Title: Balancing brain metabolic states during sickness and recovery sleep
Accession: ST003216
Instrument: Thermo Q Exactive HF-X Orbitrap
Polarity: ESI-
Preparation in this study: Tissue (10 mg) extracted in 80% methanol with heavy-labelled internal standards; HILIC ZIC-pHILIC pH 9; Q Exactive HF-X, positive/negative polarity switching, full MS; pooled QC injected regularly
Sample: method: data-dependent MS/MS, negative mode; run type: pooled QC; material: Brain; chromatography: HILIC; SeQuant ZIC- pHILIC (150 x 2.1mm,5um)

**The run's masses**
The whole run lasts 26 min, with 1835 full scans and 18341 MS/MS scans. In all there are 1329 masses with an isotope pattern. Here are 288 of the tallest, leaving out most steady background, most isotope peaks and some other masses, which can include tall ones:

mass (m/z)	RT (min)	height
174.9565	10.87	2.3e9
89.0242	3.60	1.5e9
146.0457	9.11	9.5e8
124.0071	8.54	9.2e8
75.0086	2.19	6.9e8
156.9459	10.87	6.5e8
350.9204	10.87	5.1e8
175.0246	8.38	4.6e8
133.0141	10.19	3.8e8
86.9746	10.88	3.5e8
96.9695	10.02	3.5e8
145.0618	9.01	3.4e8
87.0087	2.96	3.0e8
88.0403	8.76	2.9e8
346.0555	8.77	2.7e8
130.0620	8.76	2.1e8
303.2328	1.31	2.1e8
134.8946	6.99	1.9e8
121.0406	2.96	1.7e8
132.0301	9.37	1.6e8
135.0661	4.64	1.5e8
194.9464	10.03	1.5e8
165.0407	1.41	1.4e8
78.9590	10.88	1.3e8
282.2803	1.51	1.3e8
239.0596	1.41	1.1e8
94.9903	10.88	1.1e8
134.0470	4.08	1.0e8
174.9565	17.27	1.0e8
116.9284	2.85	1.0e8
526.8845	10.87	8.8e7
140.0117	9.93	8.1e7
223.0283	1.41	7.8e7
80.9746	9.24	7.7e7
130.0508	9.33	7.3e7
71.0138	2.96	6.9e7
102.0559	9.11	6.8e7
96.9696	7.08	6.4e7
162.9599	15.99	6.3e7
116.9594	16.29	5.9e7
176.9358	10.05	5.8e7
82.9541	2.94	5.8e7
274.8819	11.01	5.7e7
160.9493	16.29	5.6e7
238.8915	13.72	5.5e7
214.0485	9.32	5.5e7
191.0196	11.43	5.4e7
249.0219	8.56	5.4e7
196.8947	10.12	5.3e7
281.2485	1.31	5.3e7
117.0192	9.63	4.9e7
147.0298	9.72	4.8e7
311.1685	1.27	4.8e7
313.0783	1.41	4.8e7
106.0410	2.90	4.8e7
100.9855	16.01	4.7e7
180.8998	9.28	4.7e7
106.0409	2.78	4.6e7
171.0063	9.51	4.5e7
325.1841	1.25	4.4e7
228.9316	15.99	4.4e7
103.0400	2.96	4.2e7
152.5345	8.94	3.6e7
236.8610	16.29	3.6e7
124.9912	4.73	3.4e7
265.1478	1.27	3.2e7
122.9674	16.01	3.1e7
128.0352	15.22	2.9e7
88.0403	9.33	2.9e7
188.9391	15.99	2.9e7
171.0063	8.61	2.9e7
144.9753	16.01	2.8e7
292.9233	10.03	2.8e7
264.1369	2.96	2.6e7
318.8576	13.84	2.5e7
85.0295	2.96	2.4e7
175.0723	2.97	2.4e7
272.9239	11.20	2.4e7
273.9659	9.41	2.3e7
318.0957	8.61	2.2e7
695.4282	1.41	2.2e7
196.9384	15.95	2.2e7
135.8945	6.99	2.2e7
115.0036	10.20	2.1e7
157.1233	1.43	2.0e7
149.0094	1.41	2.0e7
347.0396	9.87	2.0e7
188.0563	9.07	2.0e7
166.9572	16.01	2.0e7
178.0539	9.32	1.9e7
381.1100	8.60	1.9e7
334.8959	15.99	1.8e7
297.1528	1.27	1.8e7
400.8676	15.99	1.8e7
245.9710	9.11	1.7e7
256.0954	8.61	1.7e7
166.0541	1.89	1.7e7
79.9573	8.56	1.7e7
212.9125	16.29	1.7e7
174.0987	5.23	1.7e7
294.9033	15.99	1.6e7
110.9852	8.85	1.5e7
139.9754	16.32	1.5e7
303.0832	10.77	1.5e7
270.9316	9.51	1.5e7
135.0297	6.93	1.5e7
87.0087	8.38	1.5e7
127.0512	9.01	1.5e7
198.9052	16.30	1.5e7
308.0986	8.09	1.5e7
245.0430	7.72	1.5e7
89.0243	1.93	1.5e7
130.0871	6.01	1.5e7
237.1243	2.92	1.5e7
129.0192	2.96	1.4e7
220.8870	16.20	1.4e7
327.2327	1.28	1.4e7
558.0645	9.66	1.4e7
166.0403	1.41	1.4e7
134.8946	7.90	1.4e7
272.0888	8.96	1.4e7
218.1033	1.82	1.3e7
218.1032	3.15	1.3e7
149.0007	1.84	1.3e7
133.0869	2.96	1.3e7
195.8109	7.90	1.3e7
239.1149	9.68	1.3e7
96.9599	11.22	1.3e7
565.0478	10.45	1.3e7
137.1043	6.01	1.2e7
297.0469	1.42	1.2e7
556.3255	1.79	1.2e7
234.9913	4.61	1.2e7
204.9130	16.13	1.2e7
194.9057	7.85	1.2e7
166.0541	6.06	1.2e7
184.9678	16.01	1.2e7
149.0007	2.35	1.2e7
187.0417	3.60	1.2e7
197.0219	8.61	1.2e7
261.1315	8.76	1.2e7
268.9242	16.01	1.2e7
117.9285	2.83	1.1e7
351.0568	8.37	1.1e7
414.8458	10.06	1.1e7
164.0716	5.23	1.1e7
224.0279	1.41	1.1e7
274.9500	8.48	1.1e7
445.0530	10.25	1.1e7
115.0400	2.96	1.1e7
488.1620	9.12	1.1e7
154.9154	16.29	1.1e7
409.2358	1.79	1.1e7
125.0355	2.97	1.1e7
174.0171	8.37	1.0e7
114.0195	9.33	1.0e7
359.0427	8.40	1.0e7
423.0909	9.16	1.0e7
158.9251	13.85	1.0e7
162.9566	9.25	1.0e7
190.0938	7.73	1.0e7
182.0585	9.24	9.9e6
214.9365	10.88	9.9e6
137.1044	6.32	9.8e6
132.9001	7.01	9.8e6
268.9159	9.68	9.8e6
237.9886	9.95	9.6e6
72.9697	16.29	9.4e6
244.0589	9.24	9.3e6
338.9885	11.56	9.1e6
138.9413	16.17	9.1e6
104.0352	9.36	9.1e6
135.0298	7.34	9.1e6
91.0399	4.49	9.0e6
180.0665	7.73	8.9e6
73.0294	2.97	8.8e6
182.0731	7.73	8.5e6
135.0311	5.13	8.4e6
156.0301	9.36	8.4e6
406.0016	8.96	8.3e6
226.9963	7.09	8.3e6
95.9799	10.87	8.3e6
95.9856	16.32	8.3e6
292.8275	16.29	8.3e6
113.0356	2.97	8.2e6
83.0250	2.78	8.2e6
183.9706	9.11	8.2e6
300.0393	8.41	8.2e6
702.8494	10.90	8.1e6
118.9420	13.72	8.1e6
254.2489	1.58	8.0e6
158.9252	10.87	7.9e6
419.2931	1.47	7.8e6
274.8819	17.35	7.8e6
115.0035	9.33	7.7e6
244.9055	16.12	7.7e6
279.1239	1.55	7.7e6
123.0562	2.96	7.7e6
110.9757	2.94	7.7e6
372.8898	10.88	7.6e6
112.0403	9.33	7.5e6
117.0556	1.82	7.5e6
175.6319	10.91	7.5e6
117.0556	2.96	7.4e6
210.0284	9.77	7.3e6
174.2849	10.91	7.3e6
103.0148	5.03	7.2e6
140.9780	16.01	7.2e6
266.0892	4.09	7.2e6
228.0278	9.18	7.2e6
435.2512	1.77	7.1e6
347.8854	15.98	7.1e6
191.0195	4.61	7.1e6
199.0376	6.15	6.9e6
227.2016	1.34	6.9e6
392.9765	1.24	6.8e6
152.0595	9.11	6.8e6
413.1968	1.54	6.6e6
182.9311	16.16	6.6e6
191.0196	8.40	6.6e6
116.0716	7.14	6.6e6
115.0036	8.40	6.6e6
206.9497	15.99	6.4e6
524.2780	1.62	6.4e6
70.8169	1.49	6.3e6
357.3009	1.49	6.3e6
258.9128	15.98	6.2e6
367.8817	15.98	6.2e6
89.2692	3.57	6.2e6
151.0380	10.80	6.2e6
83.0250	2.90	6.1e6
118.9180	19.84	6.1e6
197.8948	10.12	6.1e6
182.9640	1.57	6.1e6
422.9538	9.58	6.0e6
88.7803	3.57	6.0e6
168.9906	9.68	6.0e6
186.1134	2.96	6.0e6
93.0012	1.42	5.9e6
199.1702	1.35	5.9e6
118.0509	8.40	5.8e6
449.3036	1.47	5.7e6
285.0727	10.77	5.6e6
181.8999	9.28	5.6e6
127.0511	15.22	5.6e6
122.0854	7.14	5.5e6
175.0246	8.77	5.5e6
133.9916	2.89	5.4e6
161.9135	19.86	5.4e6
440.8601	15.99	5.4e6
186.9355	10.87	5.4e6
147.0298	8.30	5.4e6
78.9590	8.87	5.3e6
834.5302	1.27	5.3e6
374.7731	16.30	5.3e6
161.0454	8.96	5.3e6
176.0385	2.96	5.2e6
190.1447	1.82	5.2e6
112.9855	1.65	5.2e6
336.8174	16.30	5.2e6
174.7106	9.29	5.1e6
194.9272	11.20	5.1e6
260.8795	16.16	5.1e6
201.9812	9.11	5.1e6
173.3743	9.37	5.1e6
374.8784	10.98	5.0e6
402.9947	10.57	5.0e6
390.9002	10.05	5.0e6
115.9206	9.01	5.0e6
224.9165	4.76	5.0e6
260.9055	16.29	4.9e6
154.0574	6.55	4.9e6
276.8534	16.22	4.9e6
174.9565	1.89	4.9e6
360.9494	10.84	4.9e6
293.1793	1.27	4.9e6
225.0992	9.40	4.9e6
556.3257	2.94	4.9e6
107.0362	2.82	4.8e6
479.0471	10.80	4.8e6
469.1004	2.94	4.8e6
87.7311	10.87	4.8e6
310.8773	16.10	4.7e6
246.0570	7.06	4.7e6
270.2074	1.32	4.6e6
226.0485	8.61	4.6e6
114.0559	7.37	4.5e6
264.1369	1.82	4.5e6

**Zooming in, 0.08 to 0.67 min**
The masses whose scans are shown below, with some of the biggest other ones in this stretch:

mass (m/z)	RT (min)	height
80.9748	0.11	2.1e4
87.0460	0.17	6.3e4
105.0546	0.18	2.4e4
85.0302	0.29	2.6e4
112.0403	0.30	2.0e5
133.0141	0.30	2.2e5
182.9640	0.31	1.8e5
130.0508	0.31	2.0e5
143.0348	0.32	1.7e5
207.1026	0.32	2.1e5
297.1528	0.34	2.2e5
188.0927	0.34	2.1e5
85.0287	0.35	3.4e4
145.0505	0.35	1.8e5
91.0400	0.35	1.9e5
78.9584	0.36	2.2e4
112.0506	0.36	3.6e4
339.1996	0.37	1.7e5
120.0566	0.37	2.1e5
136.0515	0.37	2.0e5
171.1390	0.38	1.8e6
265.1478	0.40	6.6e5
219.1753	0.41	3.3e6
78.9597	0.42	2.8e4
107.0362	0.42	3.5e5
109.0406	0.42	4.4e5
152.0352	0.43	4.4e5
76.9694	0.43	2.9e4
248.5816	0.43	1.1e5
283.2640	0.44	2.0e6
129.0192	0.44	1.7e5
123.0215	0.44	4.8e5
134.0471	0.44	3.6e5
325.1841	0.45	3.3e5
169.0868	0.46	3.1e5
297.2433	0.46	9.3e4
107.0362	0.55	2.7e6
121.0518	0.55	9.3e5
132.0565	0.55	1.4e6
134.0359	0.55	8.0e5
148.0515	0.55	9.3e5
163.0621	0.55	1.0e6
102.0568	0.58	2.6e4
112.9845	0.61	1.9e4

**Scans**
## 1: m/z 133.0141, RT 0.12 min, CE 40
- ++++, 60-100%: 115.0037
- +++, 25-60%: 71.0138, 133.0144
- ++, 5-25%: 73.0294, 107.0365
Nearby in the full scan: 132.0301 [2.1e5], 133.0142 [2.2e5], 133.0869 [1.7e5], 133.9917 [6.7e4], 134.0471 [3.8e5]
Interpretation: Composition C4H5O5-; not identified further.
Assigned peaks:
- 71.0138 C3H3O2- (CH2O3 lost)
- 115.0037 C4H3O4- (H2O lost)
- 133.0144 C4H5O5- precursor

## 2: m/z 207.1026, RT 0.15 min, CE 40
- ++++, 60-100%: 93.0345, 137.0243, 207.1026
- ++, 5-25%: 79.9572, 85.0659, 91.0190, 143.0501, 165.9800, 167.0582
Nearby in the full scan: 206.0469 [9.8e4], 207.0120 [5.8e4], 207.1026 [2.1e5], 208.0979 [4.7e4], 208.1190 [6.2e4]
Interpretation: Likely formula C12H16O3 ([M-H]-, ion C12H15O3-). Likely class: Benzene and substituted derivatives.
Assigned peaks:
- 85.0659 C5H9O- (C7H6O2 lost)
- 93.0345 C6H5O- (C6H10O2 lost)
- 137.0243 C7H5O3- (C5H10 lost)
- 143.0501 C10H7O-
- 207.1026 C12H15O3- precursor
Ranked candidates for C12H16O3 [M-H]-:
- Isoamyl salicylate, CC(C)CCOC(=O)c1ccccc1O (0.32)
- Amyl salicylate, CCCCCOC(=O)c1ccccc1O (0.21)
- 2-methylbutyl 2-hydroxybenzoate, CCC(C)COC(=O)c1ccccc1O (0.04)
- none of these (0.43)

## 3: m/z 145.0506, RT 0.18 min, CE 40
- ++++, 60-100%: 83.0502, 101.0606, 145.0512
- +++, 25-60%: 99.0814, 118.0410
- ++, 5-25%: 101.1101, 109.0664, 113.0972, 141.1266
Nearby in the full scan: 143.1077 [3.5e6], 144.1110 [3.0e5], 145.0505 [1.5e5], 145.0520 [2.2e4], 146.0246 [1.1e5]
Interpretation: Composition C6H9O4-; not identified further. Likely class: Fatty Acyls.
Assigned peaks:
- 83.0502 C5H7O- (CH2O3 lost)
- 101.0606 C5H9O2- (CO2 lost)
- 145.0512 C6H9O4- precursor

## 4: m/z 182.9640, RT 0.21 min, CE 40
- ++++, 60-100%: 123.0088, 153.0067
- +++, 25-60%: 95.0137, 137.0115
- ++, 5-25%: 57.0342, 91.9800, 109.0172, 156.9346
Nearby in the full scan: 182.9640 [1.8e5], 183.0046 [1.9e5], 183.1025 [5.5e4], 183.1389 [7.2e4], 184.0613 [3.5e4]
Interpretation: Not annotated. The spectrum may be mixed.

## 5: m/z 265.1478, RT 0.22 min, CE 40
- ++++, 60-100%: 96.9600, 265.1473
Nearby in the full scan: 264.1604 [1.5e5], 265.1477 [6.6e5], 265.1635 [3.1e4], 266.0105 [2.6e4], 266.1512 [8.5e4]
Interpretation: Likely formula C12H26O4S ([M-H]-, ion C12H25O4S-). Likely class: Organic sulfuric acids and derivatives.
Assigned peaks:
- 96.9600 HO4S- (C12H24 lost)
- 265.1473 C12H25O4S- precursor

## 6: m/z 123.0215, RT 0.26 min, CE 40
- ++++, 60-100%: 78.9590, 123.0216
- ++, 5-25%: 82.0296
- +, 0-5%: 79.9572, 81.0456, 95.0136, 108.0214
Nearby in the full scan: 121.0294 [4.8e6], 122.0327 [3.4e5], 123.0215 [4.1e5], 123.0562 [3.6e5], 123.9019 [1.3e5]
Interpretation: Likely formula C3H9O3P ([M-H]-, ion C3H8O3P-). Likely class: Organic phosphonic acids and derivatives.
Assigned peaks:
- 78.9590 O3P- (C3H8 lost)
- 123.0216 C3H8O3P- precursor
Ranked candidates for C3H9O3P [M-H]-:
- propylphosphonic acid, CCCP(=O)(O)O (0.28)
- propan-2-ylphosphonic acid, CC(C)P(=O)(O)O (0.09)
- none of these (0.63)

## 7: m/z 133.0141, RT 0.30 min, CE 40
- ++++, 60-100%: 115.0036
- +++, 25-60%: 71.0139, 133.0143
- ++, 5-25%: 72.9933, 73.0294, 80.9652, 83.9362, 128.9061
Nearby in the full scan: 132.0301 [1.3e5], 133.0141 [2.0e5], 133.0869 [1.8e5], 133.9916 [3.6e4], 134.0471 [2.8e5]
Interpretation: Composition C4H5O5-; not identified further.
Assigned peaks:
- 71.0139 C3H3O2- (CH2O3 lost)
- 72.9933 C2HO3- (C2H4O2 lost)
- 115.0036 C4H3O4- (H2O lost)
- 133.0143 C4H5O5- precursor

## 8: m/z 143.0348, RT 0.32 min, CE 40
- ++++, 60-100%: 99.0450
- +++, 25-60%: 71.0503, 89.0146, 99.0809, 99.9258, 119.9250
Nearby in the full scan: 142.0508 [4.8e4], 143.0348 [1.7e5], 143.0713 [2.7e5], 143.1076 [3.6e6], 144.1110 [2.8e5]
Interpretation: Composition C6H7O4-; not identified further. The spectrum may be mixed.

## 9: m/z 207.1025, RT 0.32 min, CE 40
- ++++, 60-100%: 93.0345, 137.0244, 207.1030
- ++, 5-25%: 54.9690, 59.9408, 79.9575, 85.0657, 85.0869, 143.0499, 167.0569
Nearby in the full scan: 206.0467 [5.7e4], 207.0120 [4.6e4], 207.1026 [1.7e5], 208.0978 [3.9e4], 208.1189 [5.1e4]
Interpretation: Likely formula C12H16O3 ([M-H]-, ion C12H15O3-). Likely class: Benzene and substituted derivatives.
Assigned peaks:
- 85.0657 C5H9O- (C7H6O2 lost)
- 93.0345 C6H5O- (C6H10O2 lost)
- 137.0244 C7H5O3- (C5H10 lost)
- 143.0499 C10H7O-
- 207.1030 C12H15O3- precursor
Ranked candidates for C12H16O3 [M-H]-:
- Isoamyl salicylate, CC(C)CCOC(=O)c1ccccc1O (0.32)
- Amyl salicylate, CCCCCOC(=O)c1ccccc1O (0.21)
- 2-methylbutyl 2-hydroxybenzoate, CCC(C)COC(=O)c1ccccc1O (0.04)
- none of these (0.43)

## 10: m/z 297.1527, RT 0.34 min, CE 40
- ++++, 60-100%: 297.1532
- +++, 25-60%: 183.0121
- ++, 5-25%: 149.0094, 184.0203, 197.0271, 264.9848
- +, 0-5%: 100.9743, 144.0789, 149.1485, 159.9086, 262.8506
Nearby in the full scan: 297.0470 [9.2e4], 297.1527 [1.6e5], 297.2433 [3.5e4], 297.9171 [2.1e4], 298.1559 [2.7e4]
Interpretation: Composition C16H25O3S-; not identified further. Likely class: Benzene and substituted derivatives.
Assigned peaks:
- 183.0121 C8H7O3S- (C8H18 lost)
- 184.0203 C8H8O3S-•
- 197.0271 C9H9O3S- (C7H16 lost)
- 297.1532 C16H25O3S- precursor

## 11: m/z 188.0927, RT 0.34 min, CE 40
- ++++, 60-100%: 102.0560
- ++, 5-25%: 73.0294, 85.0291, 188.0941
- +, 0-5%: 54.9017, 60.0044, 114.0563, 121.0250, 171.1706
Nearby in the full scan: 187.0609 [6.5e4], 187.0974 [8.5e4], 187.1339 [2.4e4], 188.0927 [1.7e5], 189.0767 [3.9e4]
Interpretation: Likely formula C8H15NO4 ([M-H]-, ion C8H14NO4-). Likely class: Carboxylic acids and derivatives.
Assigned peaks:
- 73.0294 C3H5O2- (C5H9NO2 lost)
- 85.0291 C4H5O2- (C4H9NO2 lost)
- 102.0560 C4H8NO2- (C4H6O2 lost)
- 114.0563 C5H8NO2- (C3H6O2 lost)
- 188.0941 C8H14NO4- precursor
Ranked candidates for C8H15NO4 [M-H]-:
- 3-(2-carboxypropylamino)-2-methylpropanoic acid, CC(CNCC(C)C(=O)O)C(=O)O (0.32)
- methyl 3-[(3-methoxy-3-oxopropyl)amino]propanoate, COC(=O)CCNCCC(=O)OC (0.05)
- none of these (0.63)

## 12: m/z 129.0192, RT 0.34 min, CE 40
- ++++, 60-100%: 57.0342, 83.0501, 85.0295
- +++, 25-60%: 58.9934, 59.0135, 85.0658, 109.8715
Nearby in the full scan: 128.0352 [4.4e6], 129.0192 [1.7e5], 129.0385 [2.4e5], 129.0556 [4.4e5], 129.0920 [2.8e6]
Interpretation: Composition C5H5O4-; not identified further.
Assigned peaks:
- 57.0342 C3H5O- (C2O3 lost)
- 59.0135 C2H3O2- (C3H2O2 lost)
- 85.0295 C4H5O2- (CO2 lost)

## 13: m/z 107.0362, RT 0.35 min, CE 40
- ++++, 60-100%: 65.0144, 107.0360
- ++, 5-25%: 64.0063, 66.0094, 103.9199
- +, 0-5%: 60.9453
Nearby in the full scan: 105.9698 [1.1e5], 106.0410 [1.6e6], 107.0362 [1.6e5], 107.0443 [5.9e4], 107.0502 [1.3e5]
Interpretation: Likely formula C4H4N4 ([M-H]-, ion C4H3N4-).
Assigned peaks:
- 64.0063 C3N2-•
- 65.0144 C3HN2- (CH2N2 lost)
- 107.0360 C4H3N4- precursor

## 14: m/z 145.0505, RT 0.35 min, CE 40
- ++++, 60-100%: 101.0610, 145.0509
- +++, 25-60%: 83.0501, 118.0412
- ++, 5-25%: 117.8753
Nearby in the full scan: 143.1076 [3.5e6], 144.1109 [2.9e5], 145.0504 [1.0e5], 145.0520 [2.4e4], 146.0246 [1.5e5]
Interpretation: Composition C6H9O4-; not identified further.
Assigned peaks:
- 83.0501 C5H7O- (CH2O3 lost)
- 101.0610 C5H9O2- (CO2 lost)
- 145.0509 C6H9O4- precursor

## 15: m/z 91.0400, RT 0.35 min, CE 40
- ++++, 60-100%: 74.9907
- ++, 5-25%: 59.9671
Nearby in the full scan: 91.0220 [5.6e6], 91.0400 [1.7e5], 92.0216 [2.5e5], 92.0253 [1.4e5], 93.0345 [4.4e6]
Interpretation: Best ion formula, uncertain: C3H7O3-. This scan alone may not settle the call. Much of the strong signal is not assigned to this ion. The spectrum may be mixed.

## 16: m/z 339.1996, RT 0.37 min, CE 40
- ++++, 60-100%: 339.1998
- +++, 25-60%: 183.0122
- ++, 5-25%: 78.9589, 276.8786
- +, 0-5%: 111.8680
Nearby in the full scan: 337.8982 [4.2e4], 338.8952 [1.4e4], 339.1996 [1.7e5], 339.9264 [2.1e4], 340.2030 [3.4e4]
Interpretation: Best ion formula, uncertain: C19H31O3S-.
Assigned peaks:
- 183.0122 C8H7O3S- (C11H24 lost)
- 339.1998 C19H31O3S- precursor
Ranked candidates for C19H32O3S [M-H]-:
- 4-tridecan-3-ylbenzenesulfonic acid, CCCCCCCCCCC(CC)c1ccc(S(=O)(=O)O)cc1 (0.15)
- none of these (0.85)

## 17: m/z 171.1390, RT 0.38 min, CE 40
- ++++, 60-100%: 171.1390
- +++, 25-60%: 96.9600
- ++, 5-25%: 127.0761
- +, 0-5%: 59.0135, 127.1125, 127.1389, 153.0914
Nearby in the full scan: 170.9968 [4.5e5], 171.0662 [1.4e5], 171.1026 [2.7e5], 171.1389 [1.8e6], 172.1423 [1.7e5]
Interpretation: Likely formula C10H20O2 ([M-H]-, ion C10H19O2-).

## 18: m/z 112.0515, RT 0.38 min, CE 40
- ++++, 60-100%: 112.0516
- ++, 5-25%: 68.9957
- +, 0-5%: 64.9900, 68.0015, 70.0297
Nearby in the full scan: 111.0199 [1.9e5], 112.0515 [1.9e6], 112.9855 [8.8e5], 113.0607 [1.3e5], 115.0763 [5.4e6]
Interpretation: Composition C4H6N3O-; not identified further.

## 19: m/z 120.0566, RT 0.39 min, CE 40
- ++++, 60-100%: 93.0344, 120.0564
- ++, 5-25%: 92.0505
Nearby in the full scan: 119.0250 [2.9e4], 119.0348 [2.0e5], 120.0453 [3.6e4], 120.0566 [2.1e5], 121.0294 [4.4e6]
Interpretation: Likely formula C6H7N3 ([M-H]-, ion C6H6N3-).

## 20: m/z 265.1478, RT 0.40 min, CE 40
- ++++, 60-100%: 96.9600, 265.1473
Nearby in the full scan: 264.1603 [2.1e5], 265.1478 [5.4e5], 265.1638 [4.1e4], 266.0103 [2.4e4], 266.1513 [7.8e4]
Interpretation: Likely formula C12H26O4S ([M-H]-, ion C12H25O4S-). Likely class: Organic sulfuric acids and derivatives.
Assigned peaks:
- 96.9600 HO4S- (C12H24 lost)
- 265.1473 C12H25O4S- precursor

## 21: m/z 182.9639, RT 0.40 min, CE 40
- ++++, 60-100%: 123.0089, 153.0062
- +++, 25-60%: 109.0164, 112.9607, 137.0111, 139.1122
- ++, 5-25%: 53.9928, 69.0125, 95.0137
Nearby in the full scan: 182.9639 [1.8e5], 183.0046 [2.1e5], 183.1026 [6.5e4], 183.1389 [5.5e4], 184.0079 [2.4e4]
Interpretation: Unknown. The spectrum may be mixed.

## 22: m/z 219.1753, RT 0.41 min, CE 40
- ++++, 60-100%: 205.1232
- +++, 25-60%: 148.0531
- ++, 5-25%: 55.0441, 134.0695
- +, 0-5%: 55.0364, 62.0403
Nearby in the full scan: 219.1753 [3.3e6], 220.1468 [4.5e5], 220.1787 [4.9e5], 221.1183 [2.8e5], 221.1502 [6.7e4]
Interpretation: Best ion formula, uncertain: C15H23O-. Much of the strong signal is not assigned to this ion.

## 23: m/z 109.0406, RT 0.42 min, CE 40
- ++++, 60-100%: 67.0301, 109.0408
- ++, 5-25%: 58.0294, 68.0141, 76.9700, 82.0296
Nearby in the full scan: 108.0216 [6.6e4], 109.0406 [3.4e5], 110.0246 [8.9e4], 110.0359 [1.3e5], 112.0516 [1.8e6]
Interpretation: Likely formula C5H6N2O ([M-H]-, ion C5H5N2O-).
Assigned peaks:
- 67.0301 C3H3N2- (C2H2O lost)
- 68.0141 C3H2NO- (C2H3N lost)
- 82.0296 C4H4NO- (HCN lost)
- 109.0408 C5H5N2O- precursor
Ranked candidates for C5H6N2O [M-H]-:
- N-[(Z)-2-cyanoethenyl]acetamide, CC(=O)NC=CC#N (0.43)
- N-(1-cyanoethenyl)acetamide, C=C(C#N)NC(C)=O (0.08)
- none of these (0.49)

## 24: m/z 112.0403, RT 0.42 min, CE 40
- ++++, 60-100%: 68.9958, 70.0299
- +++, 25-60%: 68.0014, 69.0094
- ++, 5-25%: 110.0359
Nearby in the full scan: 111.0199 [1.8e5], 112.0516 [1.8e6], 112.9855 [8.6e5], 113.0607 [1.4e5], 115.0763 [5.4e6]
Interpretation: Likely formula C5H7NO2 ([M-H]-, ion C5H6NO2-). The spectrum may be mixed.

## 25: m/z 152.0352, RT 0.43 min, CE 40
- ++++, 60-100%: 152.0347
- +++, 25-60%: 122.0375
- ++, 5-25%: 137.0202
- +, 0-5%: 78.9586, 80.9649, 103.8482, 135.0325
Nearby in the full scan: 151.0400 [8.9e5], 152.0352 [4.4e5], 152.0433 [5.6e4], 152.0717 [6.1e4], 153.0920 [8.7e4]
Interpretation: Composition C7H6NO3-; not identified further. This scan alone may not settle the call.

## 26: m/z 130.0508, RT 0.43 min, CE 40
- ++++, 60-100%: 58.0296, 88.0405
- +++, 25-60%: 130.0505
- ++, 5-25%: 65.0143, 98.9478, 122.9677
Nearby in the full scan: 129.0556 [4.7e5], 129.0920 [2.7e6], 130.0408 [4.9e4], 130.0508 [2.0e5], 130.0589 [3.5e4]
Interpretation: Composition C5H8NO3-; not identified further. Likely class: Carboxylic acids and derivatives.
Assigned peaks:
- 58.0296 C2H4NO- (C3H4O2 lost)
- 88.0405 C3H6NO2- (C2H2O lost)
- 130.0505 C5H8NO3- precursor

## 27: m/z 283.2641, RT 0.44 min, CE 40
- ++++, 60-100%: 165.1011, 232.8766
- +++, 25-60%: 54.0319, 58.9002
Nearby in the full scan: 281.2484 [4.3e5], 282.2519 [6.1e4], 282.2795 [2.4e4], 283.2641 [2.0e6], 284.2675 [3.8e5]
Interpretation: Composition C18H35O2-; not identified further. Much of the strong signal is not assigned to this ion.

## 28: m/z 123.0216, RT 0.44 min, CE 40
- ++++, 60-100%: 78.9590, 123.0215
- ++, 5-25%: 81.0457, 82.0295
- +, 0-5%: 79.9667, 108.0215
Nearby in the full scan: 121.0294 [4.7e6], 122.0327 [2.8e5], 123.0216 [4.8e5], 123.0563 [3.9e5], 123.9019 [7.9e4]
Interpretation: Likely formula C3H9O3P ([M-H]-, ion C3H8O3P-). Likely class: Organic phosphonic acids and derivatives.
Assigned peaks:
- 78.9590 O3P- (C3H8 lost)
- 123.0215 C3H8O3P- precursor
Ranked candidates for C3H9O3P [M-H]-:
- propylphosphonic acid, CCCP(=O)(O)O (0.28)
- propan-2-ylphosphonic acid, CC(C)P(=O)(O)O (0.09)
- none of these (0.63)

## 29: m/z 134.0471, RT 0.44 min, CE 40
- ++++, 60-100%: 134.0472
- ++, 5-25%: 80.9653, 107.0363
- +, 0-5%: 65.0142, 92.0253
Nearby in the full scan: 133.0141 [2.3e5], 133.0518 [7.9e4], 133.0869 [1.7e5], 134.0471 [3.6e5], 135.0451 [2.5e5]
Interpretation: Composition C5H4N5-; not identified further.
Assigned peaks:
- 65.0142 C3HN2- (C2H3N3 lost)
- 92.0253 C4H2N3- (CH2N2 lost)
- 107.0363 C4H3N4- (HCN lost)
- 134.0472 C5H4N5- precursor

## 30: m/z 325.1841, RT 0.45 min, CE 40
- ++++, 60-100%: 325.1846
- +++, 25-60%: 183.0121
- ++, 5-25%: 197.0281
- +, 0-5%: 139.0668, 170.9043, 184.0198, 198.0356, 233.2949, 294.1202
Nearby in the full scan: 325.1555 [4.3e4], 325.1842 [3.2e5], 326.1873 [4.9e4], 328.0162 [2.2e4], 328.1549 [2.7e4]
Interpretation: Tentatively 4-dodecan-6-ylbenzenesulfonic acid, CCCCCCC(CCCCC)c1ccc(S(=O)(=O)O)cc1 or a related isomer (C18H30O3S, [M-H]-). Likely class: Benzene and substituted derivatives.
Assigned peaks:
- 183.0121 C8H7O3S- (C10H22 lost)
- 184.0198 C8H8O3S-•
- 197.0281 C9H9O3S- (C9H20 lost)
- 325.1846 C18H29O3S- precursor

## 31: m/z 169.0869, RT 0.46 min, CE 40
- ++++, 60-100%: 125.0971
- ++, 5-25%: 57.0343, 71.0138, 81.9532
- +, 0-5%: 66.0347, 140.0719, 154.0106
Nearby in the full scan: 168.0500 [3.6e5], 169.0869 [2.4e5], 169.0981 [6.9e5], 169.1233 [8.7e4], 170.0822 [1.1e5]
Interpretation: Likely formula C9H14O3 ([M-H]-, ion C9H13O3-). This scan alone may not settle the call. The spectrum may be mixed.
Assigned peaks:
- 57.0343 C3H5O- (C6H8O2 lost)
- 71.0138 C3H3O2- (C6H10O lost)
- 125.0971 C8H13O- (CO2 lost)
Ranked candidates for C9H14O3 [M-H]-:
- CC(=O)C1CC(C(=O)O)C1(C)C (0.13)
- 2,2-dimethyl-4-oxocyclohexane-1-carboxylic acid, CC1(C)CC(=O)CCC1C(=O)O (0.07)
- 3,3-dimethyl-4-oxocyclohexane-1-carboxylic acid, CC1(C)CC(C(=O)O)CCC1=O (0.04)
- 2,2-dimethyl-5-oxocyclohexane-1-carboxylic acid, CC1(C)CCC(=O)CC1C(=O)O (0.04)
- 1-methyl-2-oxabicyclo[2.2.2]octane-3-carboxylic acid, CC12CCC(CC1)C(C(=O)O)O2 (0.03)
- none of these (0.69)

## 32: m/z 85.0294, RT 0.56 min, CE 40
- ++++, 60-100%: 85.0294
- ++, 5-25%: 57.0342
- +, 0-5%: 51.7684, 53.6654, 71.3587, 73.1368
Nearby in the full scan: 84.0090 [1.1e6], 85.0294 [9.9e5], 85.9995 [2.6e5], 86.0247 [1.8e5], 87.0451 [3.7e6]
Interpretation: Best ion formula, uncertain: C4H5O2-. May be an in-source fragment.

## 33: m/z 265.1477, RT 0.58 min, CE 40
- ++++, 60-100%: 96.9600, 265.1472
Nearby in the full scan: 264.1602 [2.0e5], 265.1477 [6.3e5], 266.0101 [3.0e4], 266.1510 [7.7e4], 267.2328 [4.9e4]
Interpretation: Likely formula C12H26O4S ([M-H]-, ion C12H25O4S-). Likely class: Organic sulfuric acids and derivatives.
Assigned peaks:
- 96.9600 HO4S- (C12H24 lost)
- 265.1472 C12H25O4S- precursor

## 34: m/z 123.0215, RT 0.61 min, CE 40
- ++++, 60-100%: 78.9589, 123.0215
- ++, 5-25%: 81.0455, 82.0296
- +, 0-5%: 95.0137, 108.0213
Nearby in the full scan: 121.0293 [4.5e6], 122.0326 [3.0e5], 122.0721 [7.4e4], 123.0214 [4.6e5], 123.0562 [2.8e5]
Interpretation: Likely formula C3H9O3P ([M-H]-, ion C3H8O3P-). Likely class: Organic phosphonic acids and derivatives.
Assigned peaks:
- 78.9589 O3P- (C3H8 lost)
- 123.0215 C3H8O3P- precursor
Ranked candidates for C3H9O3P [M-H]-:
- propylphosphonic acid, CCCP(=O)(O)O (0.28)
- propan-2-ylphosphonic acid, CC(C)P(=O)(O)O (0.09)
- none of these (0.63)

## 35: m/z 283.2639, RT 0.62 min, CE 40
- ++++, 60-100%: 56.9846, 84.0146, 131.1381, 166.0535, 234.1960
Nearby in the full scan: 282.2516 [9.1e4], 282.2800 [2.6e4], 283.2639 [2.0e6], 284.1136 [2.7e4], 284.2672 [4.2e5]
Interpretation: Composition C18H35O2-; not identified further. Much of the strong signal is not assigned to this ion.

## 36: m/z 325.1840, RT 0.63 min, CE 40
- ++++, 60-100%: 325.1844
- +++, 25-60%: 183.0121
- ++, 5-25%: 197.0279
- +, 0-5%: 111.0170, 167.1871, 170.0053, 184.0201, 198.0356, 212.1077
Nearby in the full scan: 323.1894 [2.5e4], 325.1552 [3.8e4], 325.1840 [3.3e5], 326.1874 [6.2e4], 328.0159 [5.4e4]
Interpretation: Tentatively 4-dodecan-6-ylbenzenesulfonic acid, CCCCCCC(CCCCC)c1ccc(S(=O)(=O)O)cc1 or a related isomer (C18H30O3S, [M-H]-). Likely class: Benzene and substituted derivatives.
Assigned peaks:
- 183.0121 C8H7O3S- (C10H22 lost)
- 184.0201 C8H8O3S-•
- 197.0279 C9H9O3S- (C9H20 lost)
- 325.1844 C18H29O3S- precursor

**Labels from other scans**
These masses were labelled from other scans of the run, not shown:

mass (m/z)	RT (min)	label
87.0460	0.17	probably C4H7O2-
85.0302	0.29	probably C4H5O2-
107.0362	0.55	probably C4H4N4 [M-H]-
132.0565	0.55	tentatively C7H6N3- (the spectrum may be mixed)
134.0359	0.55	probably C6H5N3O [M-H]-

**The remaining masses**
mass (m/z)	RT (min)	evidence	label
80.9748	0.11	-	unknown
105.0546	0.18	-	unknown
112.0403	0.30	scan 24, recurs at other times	probably C5H7NO2 [M-H]- (the spectrum may be mixed) (perhaps background, or a peak's tail)
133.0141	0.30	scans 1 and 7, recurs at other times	C4H5O5- (perhaps background, or a peak's tail)
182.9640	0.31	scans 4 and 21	unknown
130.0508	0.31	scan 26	C5H8NO3-
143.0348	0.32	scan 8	probably C6H7O4- (the spectrum may be mixed)
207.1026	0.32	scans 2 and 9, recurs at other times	probably C12H16O3 [M-H]- (perhaps background, or a peak's tail)
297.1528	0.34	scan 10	C16H25O3S-
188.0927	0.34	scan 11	probably C8H15NO4 [M-H]-
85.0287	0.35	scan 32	tentatively C4H5O2-
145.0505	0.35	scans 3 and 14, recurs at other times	C6H9O4- (perhaps background, or a peak's tail)
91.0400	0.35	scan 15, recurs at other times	tentatively C3H7O3- (the spectrum may be mixed) (perhaps background, or a peak's tail)
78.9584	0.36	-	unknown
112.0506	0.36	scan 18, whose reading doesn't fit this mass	unknown
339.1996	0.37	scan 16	tentatively C19H31O3S-
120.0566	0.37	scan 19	probably C6H7N3 [M-H]-
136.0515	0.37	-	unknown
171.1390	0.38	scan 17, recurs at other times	probably C10H20O2 [M-H]- (perhaps background, or a peak's tail)
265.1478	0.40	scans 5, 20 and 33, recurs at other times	probably C12H26O4S [M-H]- (perhaps background, or a peak's tail)
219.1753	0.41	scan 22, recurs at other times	tentatively C15H23O- (the spectrum may be mixed) (perhaps background, or a peak's tail)
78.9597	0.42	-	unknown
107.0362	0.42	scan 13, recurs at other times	probably C4H4N4 [M-H]- (perhaps background, or a peak's tail)
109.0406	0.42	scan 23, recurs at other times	probably C5H6N2O [M-H]- (perhaps background, or a peak's tail)
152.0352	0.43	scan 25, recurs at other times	probably C7H6NO3- (perhaps background, or a peak's tail)
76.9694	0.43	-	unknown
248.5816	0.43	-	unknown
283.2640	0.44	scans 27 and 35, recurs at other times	probably C18H35O2- (the spectrum may be mixed) (perhaps background, or a peak's tail)
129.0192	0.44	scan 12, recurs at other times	C5H5O4- (perhaps background, or a peak's tail)
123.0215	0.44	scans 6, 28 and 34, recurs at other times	probably C3H9O3P [M-H]- (perhaps background, or a peak's tail)
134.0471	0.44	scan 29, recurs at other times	C5H4N5- (perhaps background, or a peak's tail)
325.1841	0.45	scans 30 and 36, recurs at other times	tentatively 4-dodecan-6-ylbenzenesulfonic acid or an isomer, C18H30O3S [M-H]-, usually a lab contaminant (perhaps background, or a peak's tail)
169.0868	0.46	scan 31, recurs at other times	probably C9H14O3 [M-H]- (the spectrum may be mixed) (perhaps background, or a peak's tail)
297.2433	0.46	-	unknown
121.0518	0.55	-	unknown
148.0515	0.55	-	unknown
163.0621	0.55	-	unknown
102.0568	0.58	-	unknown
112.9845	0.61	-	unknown